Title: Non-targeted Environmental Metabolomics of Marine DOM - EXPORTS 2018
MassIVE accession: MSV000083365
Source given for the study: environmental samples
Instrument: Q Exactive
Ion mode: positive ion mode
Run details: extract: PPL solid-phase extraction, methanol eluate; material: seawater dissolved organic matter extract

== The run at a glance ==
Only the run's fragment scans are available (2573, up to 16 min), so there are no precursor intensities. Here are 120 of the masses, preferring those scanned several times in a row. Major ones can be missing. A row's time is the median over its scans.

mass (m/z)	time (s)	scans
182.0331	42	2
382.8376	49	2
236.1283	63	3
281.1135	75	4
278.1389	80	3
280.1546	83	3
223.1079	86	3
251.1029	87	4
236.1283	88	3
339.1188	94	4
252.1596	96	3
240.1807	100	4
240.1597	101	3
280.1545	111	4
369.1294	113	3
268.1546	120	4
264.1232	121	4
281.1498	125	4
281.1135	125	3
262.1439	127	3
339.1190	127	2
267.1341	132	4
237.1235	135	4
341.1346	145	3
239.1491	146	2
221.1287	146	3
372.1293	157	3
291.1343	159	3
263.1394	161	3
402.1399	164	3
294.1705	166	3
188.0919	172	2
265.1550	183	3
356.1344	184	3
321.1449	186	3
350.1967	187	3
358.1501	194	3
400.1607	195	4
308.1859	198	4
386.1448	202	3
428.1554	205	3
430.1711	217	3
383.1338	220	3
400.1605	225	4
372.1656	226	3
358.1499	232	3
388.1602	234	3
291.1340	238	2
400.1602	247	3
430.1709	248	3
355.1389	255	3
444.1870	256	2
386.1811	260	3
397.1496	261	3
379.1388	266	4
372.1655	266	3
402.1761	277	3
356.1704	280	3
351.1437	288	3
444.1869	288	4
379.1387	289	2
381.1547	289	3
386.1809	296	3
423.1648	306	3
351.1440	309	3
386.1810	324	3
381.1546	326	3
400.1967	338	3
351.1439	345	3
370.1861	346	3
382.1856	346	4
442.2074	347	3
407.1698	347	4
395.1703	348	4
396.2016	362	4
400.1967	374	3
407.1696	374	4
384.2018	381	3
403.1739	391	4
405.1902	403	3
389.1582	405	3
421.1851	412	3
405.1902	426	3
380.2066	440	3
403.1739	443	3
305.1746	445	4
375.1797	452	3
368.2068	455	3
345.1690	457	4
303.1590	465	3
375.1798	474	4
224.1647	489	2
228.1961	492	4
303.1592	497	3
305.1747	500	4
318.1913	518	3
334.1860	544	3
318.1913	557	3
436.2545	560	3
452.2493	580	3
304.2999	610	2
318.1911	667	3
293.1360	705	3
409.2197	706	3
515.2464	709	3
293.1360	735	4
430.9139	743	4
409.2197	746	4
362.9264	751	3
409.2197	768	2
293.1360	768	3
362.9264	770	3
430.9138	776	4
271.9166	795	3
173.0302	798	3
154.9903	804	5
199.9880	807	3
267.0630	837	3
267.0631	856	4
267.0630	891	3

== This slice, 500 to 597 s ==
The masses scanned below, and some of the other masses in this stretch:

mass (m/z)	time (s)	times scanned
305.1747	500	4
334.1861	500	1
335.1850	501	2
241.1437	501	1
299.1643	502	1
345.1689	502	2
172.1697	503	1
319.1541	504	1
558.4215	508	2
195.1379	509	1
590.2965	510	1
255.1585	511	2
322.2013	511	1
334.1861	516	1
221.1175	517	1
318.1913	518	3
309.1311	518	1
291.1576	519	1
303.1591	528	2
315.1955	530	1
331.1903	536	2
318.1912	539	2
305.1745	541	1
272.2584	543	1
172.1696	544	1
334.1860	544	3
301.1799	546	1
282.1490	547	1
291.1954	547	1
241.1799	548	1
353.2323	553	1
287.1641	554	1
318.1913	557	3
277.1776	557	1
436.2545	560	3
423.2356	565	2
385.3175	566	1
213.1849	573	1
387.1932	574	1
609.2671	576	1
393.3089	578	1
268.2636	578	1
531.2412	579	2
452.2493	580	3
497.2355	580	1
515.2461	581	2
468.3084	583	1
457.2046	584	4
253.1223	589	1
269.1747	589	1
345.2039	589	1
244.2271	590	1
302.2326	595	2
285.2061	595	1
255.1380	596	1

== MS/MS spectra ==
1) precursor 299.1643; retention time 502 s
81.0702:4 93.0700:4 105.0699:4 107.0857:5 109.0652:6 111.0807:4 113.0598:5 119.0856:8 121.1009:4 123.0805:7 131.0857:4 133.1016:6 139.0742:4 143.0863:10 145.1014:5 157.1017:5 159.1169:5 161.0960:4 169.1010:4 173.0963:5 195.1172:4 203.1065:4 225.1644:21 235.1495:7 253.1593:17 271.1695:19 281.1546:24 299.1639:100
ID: Ion formula C19H23O3+; adduct and structure open.
Peak formulas, by exact mass: 81.0702: C6H9+; 93.0700: C7H9+; 105.0699: C8H9+; 107.0857: C8H11+; 109.0652: C7H9O+; 111.0807: C7H11O+; 113.0598: C6H9O2+; 119.0856: C9H11+; 121.1009: C9H13+; 131.0857: C10H11+; 133.1016: C10H13+; 143.0863: C11H11+; 145.1014: C11H13+; 157.1017: C12H13+; 159.1169: C12H15+; 161.0960: C11H13O+; 169.1010: C13H13+; 173.0963: C12H13O+; 195.1172: C15H15+; 203.1065: C13H15O2+ (C6H8O lost); 225.1644: C17H21+ (C2H2O3 lost); 253.1593: C18H21O+ (CH2O2 lost); 271.1695: C18H23O2+ (CO lost); 281.1546: C19H21O2+ (H2O lost); 299.1639: precursor

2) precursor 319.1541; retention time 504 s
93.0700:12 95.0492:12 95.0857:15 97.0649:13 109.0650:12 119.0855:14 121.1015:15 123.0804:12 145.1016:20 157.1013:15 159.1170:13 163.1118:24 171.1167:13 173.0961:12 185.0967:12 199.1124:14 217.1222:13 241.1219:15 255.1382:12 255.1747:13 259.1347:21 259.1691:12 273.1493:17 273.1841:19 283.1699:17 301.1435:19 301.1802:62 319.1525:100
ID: Ion formula C18H23O5+; adduct and structure open.
Peak formulas, by exact mass: 93.0700: C7H9+; 95.0492: C6H7O+; 95.0857: C7H11+; 97.0649: C6H9O+; 109.0650: C7H9O+; 119.0855: C9H11+; 121.1015: C9H13+; 145.1016: C11H13+; 157.1013: C12H13+; 159.1170: C12H15+; 163.1118: C11H15O+; 171.1167: C13H15+; 173.0961: C12H13O+; 185.0967: C13H13O+; 199.1124: C14H15O+; 217.1222: C14H17O2+; 241.1219: C16H17O2+ (C2H6O3 lost); 255.1382: C17H19O2+ (CH2O2 + H2O lost); 273.1493: C17H21O3+ (CH2O2 lost); 301.1435: C18H21O4+ (H2O lost); 319.1525: precursor

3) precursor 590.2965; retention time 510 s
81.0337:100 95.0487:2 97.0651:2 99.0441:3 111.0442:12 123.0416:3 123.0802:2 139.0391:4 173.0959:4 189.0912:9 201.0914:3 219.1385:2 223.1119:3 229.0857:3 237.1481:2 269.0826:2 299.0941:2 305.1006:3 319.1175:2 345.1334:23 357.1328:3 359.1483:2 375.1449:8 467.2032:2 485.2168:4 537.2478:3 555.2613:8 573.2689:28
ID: Ion C31H44NO10+, likely [M+NH4]+ of C31H40O10; structure open.
Peak formulas, by exact mass: 81.0337: C5H5O+; 111.0442: C6H7O2+; 189.0912: C12H13O2+; 345.1334: C19H21O6+; 375.1449: C20H23O7+; 485.2168: C27H33O8+; 573.2689: C31H41O10+ (NH3 lost)

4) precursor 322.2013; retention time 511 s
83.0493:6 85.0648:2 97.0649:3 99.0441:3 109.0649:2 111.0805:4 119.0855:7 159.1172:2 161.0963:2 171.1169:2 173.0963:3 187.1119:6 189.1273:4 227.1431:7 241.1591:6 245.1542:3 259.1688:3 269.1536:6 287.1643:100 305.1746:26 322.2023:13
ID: Ion C18H28NO4+, likely [M+NH4]+ of C18H24O4; structure open.
Peak formulas, by exact mass: 83.0493: C5H7O+; 119.0855: C9H11+; 187.1119: C13H15O+; 189.1273: C13H17O+; 227.1431: C16H19O+; 241.1591: C17H21O+; 269.1536: C18H21O2+ (2 H2O + NH3 lost); 287.1643: C18H23O3+ (H2O + NH3 lost); 305.1746: C18H25O4+ (NH3 lost); 322.2023: precursor
Ranked candidates for C18H24O4 [M+NH4]+: 14% CC1=CC(=O)C(C)(CCC(=O)O)C2C3CC4CC12CC4(C)O3; 13% CC(C=CC1(O)C(C)=C(C2CC2)C(=O)CC1(C)C)=CC(=O)O; 6% C=CCC1=C(C)C(O)(C=CC(C)=CC(=O)O)C(C)(C)CC1=O; 6% CC12CCC34CC3(CC(=O)O)C(=O)CCC4C1(C)CCC2=O; 61% something else

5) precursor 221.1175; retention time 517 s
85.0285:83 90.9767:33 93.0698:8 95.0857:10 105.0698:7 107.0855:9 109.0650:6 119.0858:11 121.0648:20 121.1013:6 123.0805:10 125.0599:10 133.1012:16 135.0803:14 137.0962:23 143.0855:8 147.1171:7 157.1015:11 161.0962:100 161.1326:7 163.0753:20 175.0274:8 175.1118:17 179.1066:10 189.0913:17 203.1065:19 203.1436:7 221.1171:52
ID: Ion C13H17O3+, likely [M+H]+ of C13H16O3; structure open.
Peak formulas, by exact mass: 85.0285: C4H5O2+; 93.0698: C7H9+; 95.0857: C7H11+; 105.0698: C8H9+; 107.0855: C8H11+; 109.0650: C7H9O+; 119.0858: C9H11+; 121.0648: C8H9O+; 121.1013: C9H13+; 125.0599: C7H9O2+ (C6H8O lost); 133.1012: C10H13+ (C3H4O3 lost); 135.0803: C9H11O+ (C4H6O2 lost); 137.0962: C9H13O+ (C4H4O2 lost); 143.0855: C11H11+ (C2H6O3 lost); 147.1171: C11H15+ (C2H2O3 lost); 157.1015: C12H13+ (CH2O2 + H2O lost); 161.0962: C11H13O+ (C2H4O2 lost); 163.0753: C10H11O2+ (C3H6O lost); 175.1118: C12H15O+ (CH2O2 lost); 179.1066: C11H15O2+ (C2H2O lost); 189.0913: C12H13O2+ (CH4O lost); 203.1065: C13H15O2+ (H2O lost); 221.1171: precursor

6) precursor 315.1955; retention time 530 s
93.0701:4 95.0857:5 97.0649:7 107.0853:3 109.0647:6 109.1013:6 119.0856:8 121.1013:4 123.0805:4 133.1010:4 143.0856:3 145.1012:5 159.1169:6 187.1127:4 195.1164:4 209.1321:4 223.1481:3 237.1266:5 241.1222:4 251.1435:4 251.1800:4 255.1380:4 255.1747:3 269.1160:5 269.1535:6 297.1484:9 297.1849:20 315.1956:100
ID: Ion formula C20H27O3+; adduct and structure open.
Peak formulas, by exact mass: 93.0701: C7H9+; 95.0857: C7H11+; 97.0649: C6H9O+; 107.0853: C8H11+; 109.0647: C7H9O+; 109.1013: C8H13+; 119.0856: C9H11+; 121.1013: C9H13+; 133.1010: C10H13+; 143.0856: C11H11+; 145.1012: C11H13+; 159.1169: C12H15+; 187.1127: C13H15O+; 195.1164: C15H15+; 209.1321: C16H17+; 223.1481: C17H19+ (C3H8O3 lost); 237.1266: C17H17O+; 241.1222: C16H17O2+ (C4H10O lost); 251.1435: C18H19O+; 251.1800: C19H23+ (CH2O2 + H2O lost); 255.1380: C17H19O2+ (C3H8O lost); 255.1747: C18H23O+ (C2H4O2 lost); 269.1535: C18H21O2+ (C2H6O lost); 297.1849: C20H25O2+ (H2O lost); 315.1956: precursor

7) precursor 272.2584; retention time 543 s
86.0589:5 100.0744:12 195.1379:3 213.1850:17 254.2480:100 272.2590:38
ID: Ion formula C16H34NO2+; adduct and structure open.
Peak formulas, by exact mass: 213.1850: C13H25O2+ (C3H9N lost); 254.2480: C16H32NO+ (H2O lost); 272.2590: precursor

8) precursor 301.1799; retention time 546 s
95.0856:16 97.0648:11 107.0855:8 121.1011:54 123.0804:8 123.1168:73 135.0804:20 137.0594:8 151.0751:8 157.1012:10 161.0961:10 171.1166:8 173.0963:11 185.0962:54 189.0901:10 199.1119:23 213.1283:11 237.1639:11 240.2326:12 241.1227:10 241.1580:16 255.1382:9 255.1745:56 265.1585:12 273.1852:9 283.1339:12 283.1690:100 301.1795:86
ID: Ion formula C19H25O3+; adduct and structure open.
Peak formulas, by exact mass: 95.0856: C7H11+; 97.0648: C6H9O+; 107.0855: C8H11+; 121.1011: C9H13+; 123.1168: C9H15+; 135.0804: C9H11O+; 137.0594: C8H9O2+; 151.0751: C9H11O2+; 157.1012: C12H13+; 161.0961: C11H13O+; 171.1166: C13H15+; 173.0963: C12H13O+; 185.0962: C13H13O+; 199.1119: C14H15O+; 213.1283: C15H17O+ (C4H8O2 lost); 237.1639: C18H21+ (CH2O2 + H2O lost); 241.1227: C16H17O2+ (C3H8O lost); 241.1580: C17H21O+ (C2H4O2 lost); 255.1382: C17H19O2+ (C2H6O lost); 255.1745: C18H23O+ (CH2O2 lost); 265.1585: C19H21O+ (2 H2O lost); 273.1852: C18H25O2+ (CO lost); 283.1690: C19H23O2+ (H2O lost); 301.1795: precursor

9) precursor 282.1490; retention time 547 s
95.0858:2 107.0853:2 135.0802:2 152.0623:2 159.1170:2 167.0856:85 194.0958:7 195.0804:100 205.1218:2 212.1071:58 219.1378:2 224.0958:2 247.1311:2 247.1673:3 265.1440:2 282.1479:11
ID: Ion C18H20NO2+, likely [M+H]+ of C18H19NO2; structure open.
Peak formulas, by exact mass: 167.0856: C13H11+; 194.0958: C14H12N+ (C4H8O2 lost); 195.0804: C14H11O+ (C4H9NO lost); 212.1071: C14H14NO+ (C4H6O lost); 282.1479: precursor
Ranked candidates for C18H19NO2 [M+H]+: 7% CCCC(=O)NC(C(=O)c1ccccc1)c1ccccc1 (in silico); 5% 2-methyl-N-(2-oxo-1,2-diphenylethyl)propanamide, CC(C)C(=O)NC(C(=O)c1ccccc1)c1ccccc1; 88% something else

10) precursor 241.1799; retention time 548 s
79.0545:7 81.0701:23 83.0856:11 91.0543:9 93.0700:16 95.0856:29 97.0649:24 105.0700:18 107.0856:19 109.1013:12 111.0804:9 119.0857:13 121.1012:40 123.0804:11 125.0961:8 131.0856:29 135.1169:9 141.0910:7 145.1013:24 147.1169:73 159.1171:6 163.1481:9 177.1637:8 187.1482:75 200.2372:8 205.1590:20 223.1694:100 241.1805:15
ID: Ion formula C14H25O3+; adduct and structure open.
Peak formulas, by exact mass: 79.0545: C6H7+; 81.0701: C6H9+; 83.0856: C6H11+; 91.0543: C7H7+; 93.0700: C7H9+; 95.0856: C7H11+; 97.0649: C6H9O+; 105.0700: C8H9+; 107.0856: C8H11+; 109.1013: C8H13+; 111.0804: C7H11O+; 119.0857: C9H11+; 121.1012: C9H13+; 125.0961: C8H13O+; 131.0856: C10H11+; 135.1169: C10H15+; 141.0910: C8H13O2+; 145.1013: C11H13+; 147.1169: C11H15+; 159.1171: C12H15+; 163.1481: C12H19+ (C2H6O3 lost); 177.1637: C13H21+ (CH2O2 + H2O lost); 187.1482: C14H19+ (3 H2O lost); 205.1590: C14H21O+ (2 H2O lost); 223.1694: C14H23O2+ (H2O lost); 241.1805: precursor

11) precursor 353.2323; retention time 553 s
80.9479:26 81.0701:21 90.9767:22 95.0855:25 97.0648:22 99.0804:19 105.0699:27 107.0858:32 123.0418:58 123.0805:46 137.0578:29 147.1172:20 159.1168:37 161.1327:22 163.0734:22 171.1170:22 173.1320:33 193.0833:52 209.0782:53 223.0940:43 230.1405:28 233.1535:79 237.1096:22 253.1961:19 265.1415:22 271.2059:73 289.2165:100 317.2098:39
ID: Ion C20H33O5+, likely [M+H]+ of C20H32O5; structure open.
Peak formulas, by exact mass: 81.0701: C6H9+; 95.0855: C7H11+; 97.0648: C6H9O+; 99.0804: C6H11O+; 105.0699: C8H9+; 107.0858: C8H11+; 147.1172: C11H15+; 159.1168: C12H15+; 161.1327: C12H17+; 171.1170: C13H15+; 173.1320: C13H17+; 233.1535: C15H21O2+; 253.1961: C19H25+; 271.2059: C19H27O+; 289.2165: C19H29O2+ (CH2O2 + H2O lost)

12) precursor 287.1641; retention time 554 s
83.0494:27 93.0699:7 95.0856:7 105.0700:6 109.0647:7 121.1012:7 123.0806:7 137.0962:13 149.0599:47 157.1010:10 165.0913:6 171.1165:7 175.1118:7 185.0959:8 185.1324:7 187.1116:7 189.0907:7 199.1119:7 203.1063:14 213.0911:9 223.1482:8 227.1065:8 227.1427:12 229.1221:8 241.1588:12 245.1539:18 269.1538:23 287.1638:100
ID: Ion formula C18H23O3+; adduct and structure open.
Peak formulas, by exact mass: 83.0494: C5H7O+; 93.0699: C7H9+; 95.0856: C7H11+; 105.0700: C8H9+; 109.0647: C7H9O+; 121.1012: C9H13+; 137.0962: C9H13O+; 149.0599: C9H9O2+; 157.1010: C12H13+; 165.0913: C10H13O2+; 171.1165: C13H15+; 175.1118: C12H15O+; 185.0959: C13H13O+; 185.1324: C14H17+; 187.1116: C13H15O+; 189.0907: C12H13O2+ (C6H10O lost); 199.1119: C14H15O+ (C4H8O2 lost); 203.1063: C13H15O2+ (C5H8O lost); 213.0911: C14H13O2+ (C4H10O lost); 223.1482: C17H19+ (CH2O2 + H2O lost); 227.1065: C15H15O2+ (C3H8O lost); 227.1427: C16H19O+ (C2H4O2 lost); 229.1221: C15H17O2+ (C3H6O lost); 241.1588: C17H21O+ (CH2O2 lost); 245.1539: C16H21O2+ (C2H2O lost); 269.1538: C18H21O2+ (H2O lost); 287.1638: precursor

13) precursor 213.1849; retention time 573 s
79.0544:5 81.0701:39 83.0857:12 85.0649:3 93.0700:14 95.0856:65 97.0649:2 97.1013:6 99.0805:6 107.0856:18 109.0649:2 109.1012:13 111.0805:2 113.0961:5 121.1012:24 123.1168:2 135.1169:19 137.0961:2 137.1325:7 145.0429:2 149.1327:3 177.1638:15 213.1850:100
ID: Ion C13H25O2+, likely [M+H]+ of C13H24O2; structure open.
Peak formulas, by exact mass: 79.0544: C6H7+; 81.0701: C6H9+; 83.0857: C6H11+; 85.0649: C5H9O+; 93.0700: C7H9+; 95.0856: C7H11+; 97.1013: C7H13+; 99.0805: C6H11O+; 107.0856: C8H11+; 109.1012: C8H13+; 113.0961: C7H13O+; 135.1169: C10H15+; 137.1325: C10H17+ (C3H8O2 lost); 149.1327: C11H17+; 177.1638: C13H21+ (2 H2O lost); 213.1850: precursor

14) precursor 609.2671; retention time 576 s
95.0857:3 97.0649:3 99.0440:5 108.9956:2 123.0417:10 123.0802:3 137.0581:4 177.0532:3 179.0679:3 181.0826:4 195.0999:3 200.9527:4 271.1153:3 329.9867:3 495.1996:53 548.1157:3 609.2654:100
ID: Tentative composition C32H42NaO10+. This ion alone may not settle the call.
Peak formulas, by exact mass: 95.0857: C7H11+; 97.0649: C6H9O+; 99.0440: C5H7O2+; 123.0417: C5H8NaO2+; 137.0581: C6H10NaO2+; 177.0532: C8H10NaO3+; 179.0679: C8H12NaO3+; 181.0826: C8H14NaO3+; 195.0999: C9H16NaO3+; 271.1153: C11H20NaO6+; 495.1996: C26H32NaO8+; 609.2654: precursor

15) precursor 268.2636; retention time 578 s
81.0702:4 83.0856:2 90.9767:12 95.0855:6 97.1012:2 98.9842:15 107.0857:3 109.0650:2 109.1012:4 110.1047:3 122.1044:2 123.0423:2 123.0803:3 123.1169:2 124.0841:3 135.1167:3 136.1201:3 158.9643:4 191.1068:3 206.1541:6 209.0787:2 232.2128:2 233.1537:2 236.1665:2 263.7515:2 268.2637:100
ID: Tentative composition C17H34NO+. This scan alone may not settle the call.

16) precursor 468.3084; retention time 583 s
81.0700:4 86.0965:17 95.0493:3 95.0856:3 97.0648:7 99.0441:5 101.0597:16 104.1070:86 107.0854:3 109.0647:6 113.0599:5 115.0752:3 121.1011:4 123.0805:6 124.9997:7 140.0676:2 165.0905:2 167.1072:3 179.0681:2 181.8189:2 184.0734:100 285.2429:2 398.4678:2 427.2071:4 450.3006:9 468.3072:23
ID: [M+H]+ of LPC 14:0, C22H46NO7P (rule-based lipid annotation).
Peak formulas, by exact mass: 86.0965: C5H12N+; 97.0648: C6H9O+; 99.0441: C5H7O2+; 101.0597: C5H9O2+; 104.1070: C5H14NO+; 109.0647: C7H9O+; 113.0599: C6H9O2+; 121.1011: C9H13+; 124.9997: C2H6O4P+; 184.0734: C5H15NO4P+; 468.3072: precursor

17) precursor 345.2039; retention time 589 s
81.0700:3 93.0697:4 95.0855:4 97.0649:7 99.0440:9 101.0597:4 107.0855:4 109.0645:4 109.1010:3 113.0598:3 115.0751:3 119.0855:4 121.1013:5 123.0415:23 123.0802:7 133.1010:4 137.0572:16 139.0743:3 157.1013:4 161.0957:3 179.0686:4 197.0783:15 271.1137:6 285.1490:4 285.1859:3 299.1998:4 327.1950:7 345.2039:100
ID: Ion C19H30NaO4+, likely [M+Na]+ of C19H30O4; structure open. This ion alone may not settle the call.
Peak formulas, by exact mass: 81.0700: C6H9+; 93.0697: C7H9+; 95.0855: C7H11+; 97.0649: C6H9O+; 99.0440: C5H7O2+; 101.0597: C5H9O2+; 107.0855: C8H11+; 109.0645: C7H9O+; 109.1010: C8H13+; 113.0598: C6H9O2+; 115.0751: C6H11O2+; 119.0855: C9H11+; 121.1013: C9H13+; 123.0415: C5H8NaO2+; 133.1010: C10H13+; 137.0572: C6H10NaO2+; 157.1013: C12H13+; 161.0957: C11H13O+; 179.0686: C8H12NaO3+; 197.0783: C8H14NaO4+; 285.1859: C19H25O2+; 345.2039: precursor

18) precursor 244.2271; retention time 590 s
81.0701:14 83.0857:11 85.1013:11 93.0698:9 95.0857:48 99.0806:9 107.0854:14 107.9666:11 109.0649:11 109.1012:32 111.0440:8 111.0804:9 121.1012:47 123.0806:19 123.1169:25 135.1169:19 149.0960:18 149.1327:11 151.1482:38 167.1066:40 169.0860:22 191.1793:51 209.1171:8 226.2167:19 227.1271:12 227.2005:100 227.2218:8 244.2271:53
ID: Ion formula C14H30NO2+; adduct and structure open.
Peak formulas, by exact mass: 81.0701: C6H9+; 83.0857: C6H11+; 85.1013: C6H13+; 93.0698: C7H9+; 95.0857: C7H11+; 99.0806: C6H11O+; 107.0854: C8H11+; 109.0649: C7H9O+; 109.1012: C8H13+; 111.0804: C7H11O+; 121.1012: C9H13+; 123.1169: C9H15+; 149.1327: C11H17+; 151.1482: C11H19+; 191.1793: C14H23+ (2 H2O + NH3 lost); 226.2167: C14H28NO+ (H2O lost); 227.2005: C14H27O2+ (NH3 lost); 244.2271: precursor

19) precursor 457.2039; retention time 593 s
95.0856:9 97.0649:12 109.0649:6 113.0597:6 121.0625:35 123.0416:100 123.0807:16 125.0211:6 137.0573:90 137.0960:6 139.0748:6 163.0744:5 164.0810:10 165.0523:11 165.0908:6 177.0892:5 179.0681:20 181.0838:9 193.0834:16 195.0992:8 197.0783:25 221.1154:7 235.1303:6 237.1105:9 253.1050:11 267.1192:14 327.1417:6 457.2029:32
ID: Ion C20H34NaO10+, likely [M+Na]+ of C20H34O10; structure open.
Peak formulas, by exact mass: 95.0856: C7H11+; 97.0649: C6H9O+; 109.0649: C7H9O+; 113.0597: C6H9O2+; 121.0625: C6H10NaO+; 123.0416: C5H8NaO2+; 125.0211: C4H6NaO3+; 137.0573: C6H10NaO2+; 137.0960: C9H13O+; 139.0748: C8H11O2+; 165.0523: C7H10NaO3+; 165.0908: C10H13O2+; 177.0892: C9H14NaO2+; 179.0681: C8H12NaO3+; 181.0838: C8H14NaO3+; 193.0834: C9H14NaO3+; 195.0992: C9H16NaO3+; 197.0783: C8H14NaO4+; 221.1154: C11H18NaO3+; 235.1303: C12H20NaO3+; 237.1105: C11H18NaO4+; 253.1050: C11H18NaO5+; 327.1417: C14H24NaO7+; 457.2029: precursor

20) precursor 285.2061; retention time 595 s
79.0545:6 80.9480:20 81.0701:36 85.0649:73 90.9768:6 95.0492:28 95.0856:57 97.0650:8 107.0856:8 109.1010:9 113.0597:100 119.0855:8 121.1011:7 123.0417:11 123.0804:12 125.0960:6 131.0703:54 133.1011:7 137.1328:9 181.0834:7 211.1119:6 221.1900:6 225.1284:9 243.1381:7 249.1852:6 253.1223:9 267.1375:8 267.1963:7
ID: Ion formula C16H29O4+; adduct and structure open.
Peak formulas, by exact mass: 79.0545: C6H7+; 81.0701: C6H9+; 85.0649: C5H9O+; 95.0492: C6H7O+; 95.0856: C7H11+; 97.0650: C6H9O+; 107.0856: C8H11+; 109.1010: C8H13+; 113.0597: C6H9O2+; 119.0855: C9H11+; 121.1011: C9H13+; 125.0960: C8H13O+; 131.0703: C6H11O3+; 133.1011: C10H13+; 137.1328: C10H17+; 221.1900: C15H25O+ (CH2O2 + H2O lost); 249.1852: C16H25O2+ (2 H2O lost); 267.1963: C16H27O3+ (H2O lost)

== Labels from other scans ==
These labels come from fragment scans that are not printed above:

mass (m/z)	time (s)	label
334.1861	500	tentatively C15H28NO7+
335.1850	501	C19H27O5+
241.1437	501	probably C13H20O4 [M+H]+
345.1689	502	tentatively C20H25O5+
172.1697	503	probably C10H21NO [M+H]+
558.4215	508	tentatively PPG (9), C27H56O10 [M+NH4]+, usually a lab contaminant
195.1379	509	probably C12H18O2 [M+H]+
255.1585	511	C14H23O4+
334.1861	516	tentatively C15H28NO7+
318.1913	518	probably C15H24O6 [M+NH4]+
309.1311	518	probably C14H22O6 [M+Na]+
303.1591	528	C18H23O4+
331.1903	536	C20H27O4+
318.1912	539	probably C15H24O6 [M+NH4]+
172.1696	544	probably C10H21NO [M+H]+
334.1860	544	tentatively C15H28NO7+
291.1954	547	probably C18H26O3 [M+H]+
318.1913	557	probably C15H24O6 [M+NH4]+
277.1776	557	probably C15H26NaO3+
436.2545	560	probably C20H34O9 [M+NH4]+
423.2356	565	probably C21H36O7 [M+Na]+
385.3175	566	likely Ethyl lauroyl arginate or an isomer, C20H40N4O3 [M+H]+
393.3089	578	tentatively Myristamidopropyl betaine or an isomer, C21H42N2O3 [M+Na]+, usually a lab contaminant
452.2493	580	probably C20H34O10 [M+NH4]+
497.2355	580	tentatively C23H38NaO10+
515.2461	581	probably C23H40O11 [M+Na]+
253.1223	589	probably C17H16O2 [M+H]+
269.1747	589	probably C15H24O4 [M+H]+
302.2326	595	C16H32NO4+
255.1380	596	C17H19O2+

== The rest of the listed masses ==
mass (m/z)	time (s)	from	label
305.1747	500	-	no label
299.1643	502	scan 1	C19H23O3+
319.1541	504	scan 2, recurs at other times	C18H23O5+ (perhaps background, or a peak's tail)
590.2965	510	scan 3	probably C31H40O10 [M+NH4]+
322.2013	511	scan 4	probably C18H24O4 [M+NH4]+
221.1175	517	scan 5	probably C13H16O3 [M+H]+
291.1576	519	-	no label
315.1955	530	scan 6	C20H27O3+
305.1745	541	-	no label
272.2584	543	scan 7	C16H34NO2+
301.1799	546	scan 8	C19H25O3+
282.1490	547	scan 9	probably C18H19NO2 [M+H]+
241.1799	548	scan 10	C14H25O3+
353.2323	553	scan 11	probably C20H32O5 [M+H]+
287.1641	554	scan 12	C18H23O3+
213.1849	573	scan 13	probably C13H24O2 [M+H]+
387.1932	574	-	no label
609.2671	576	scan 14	tentatively C32H42NaO10+
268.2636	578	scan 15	tentatively C17H34NO+
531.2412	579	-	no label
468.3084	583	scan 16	LPC 14:0, C22H46NO7P [M+H]+
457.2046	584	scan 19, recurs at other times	probably C20H34O10 [M+Na]+ (perhaps background, or a peak's tail)
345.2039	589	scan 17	probably C19H30O4 [M+Na]+
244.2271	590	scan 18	C14H30NO2+
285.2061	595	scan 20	C16H29O4+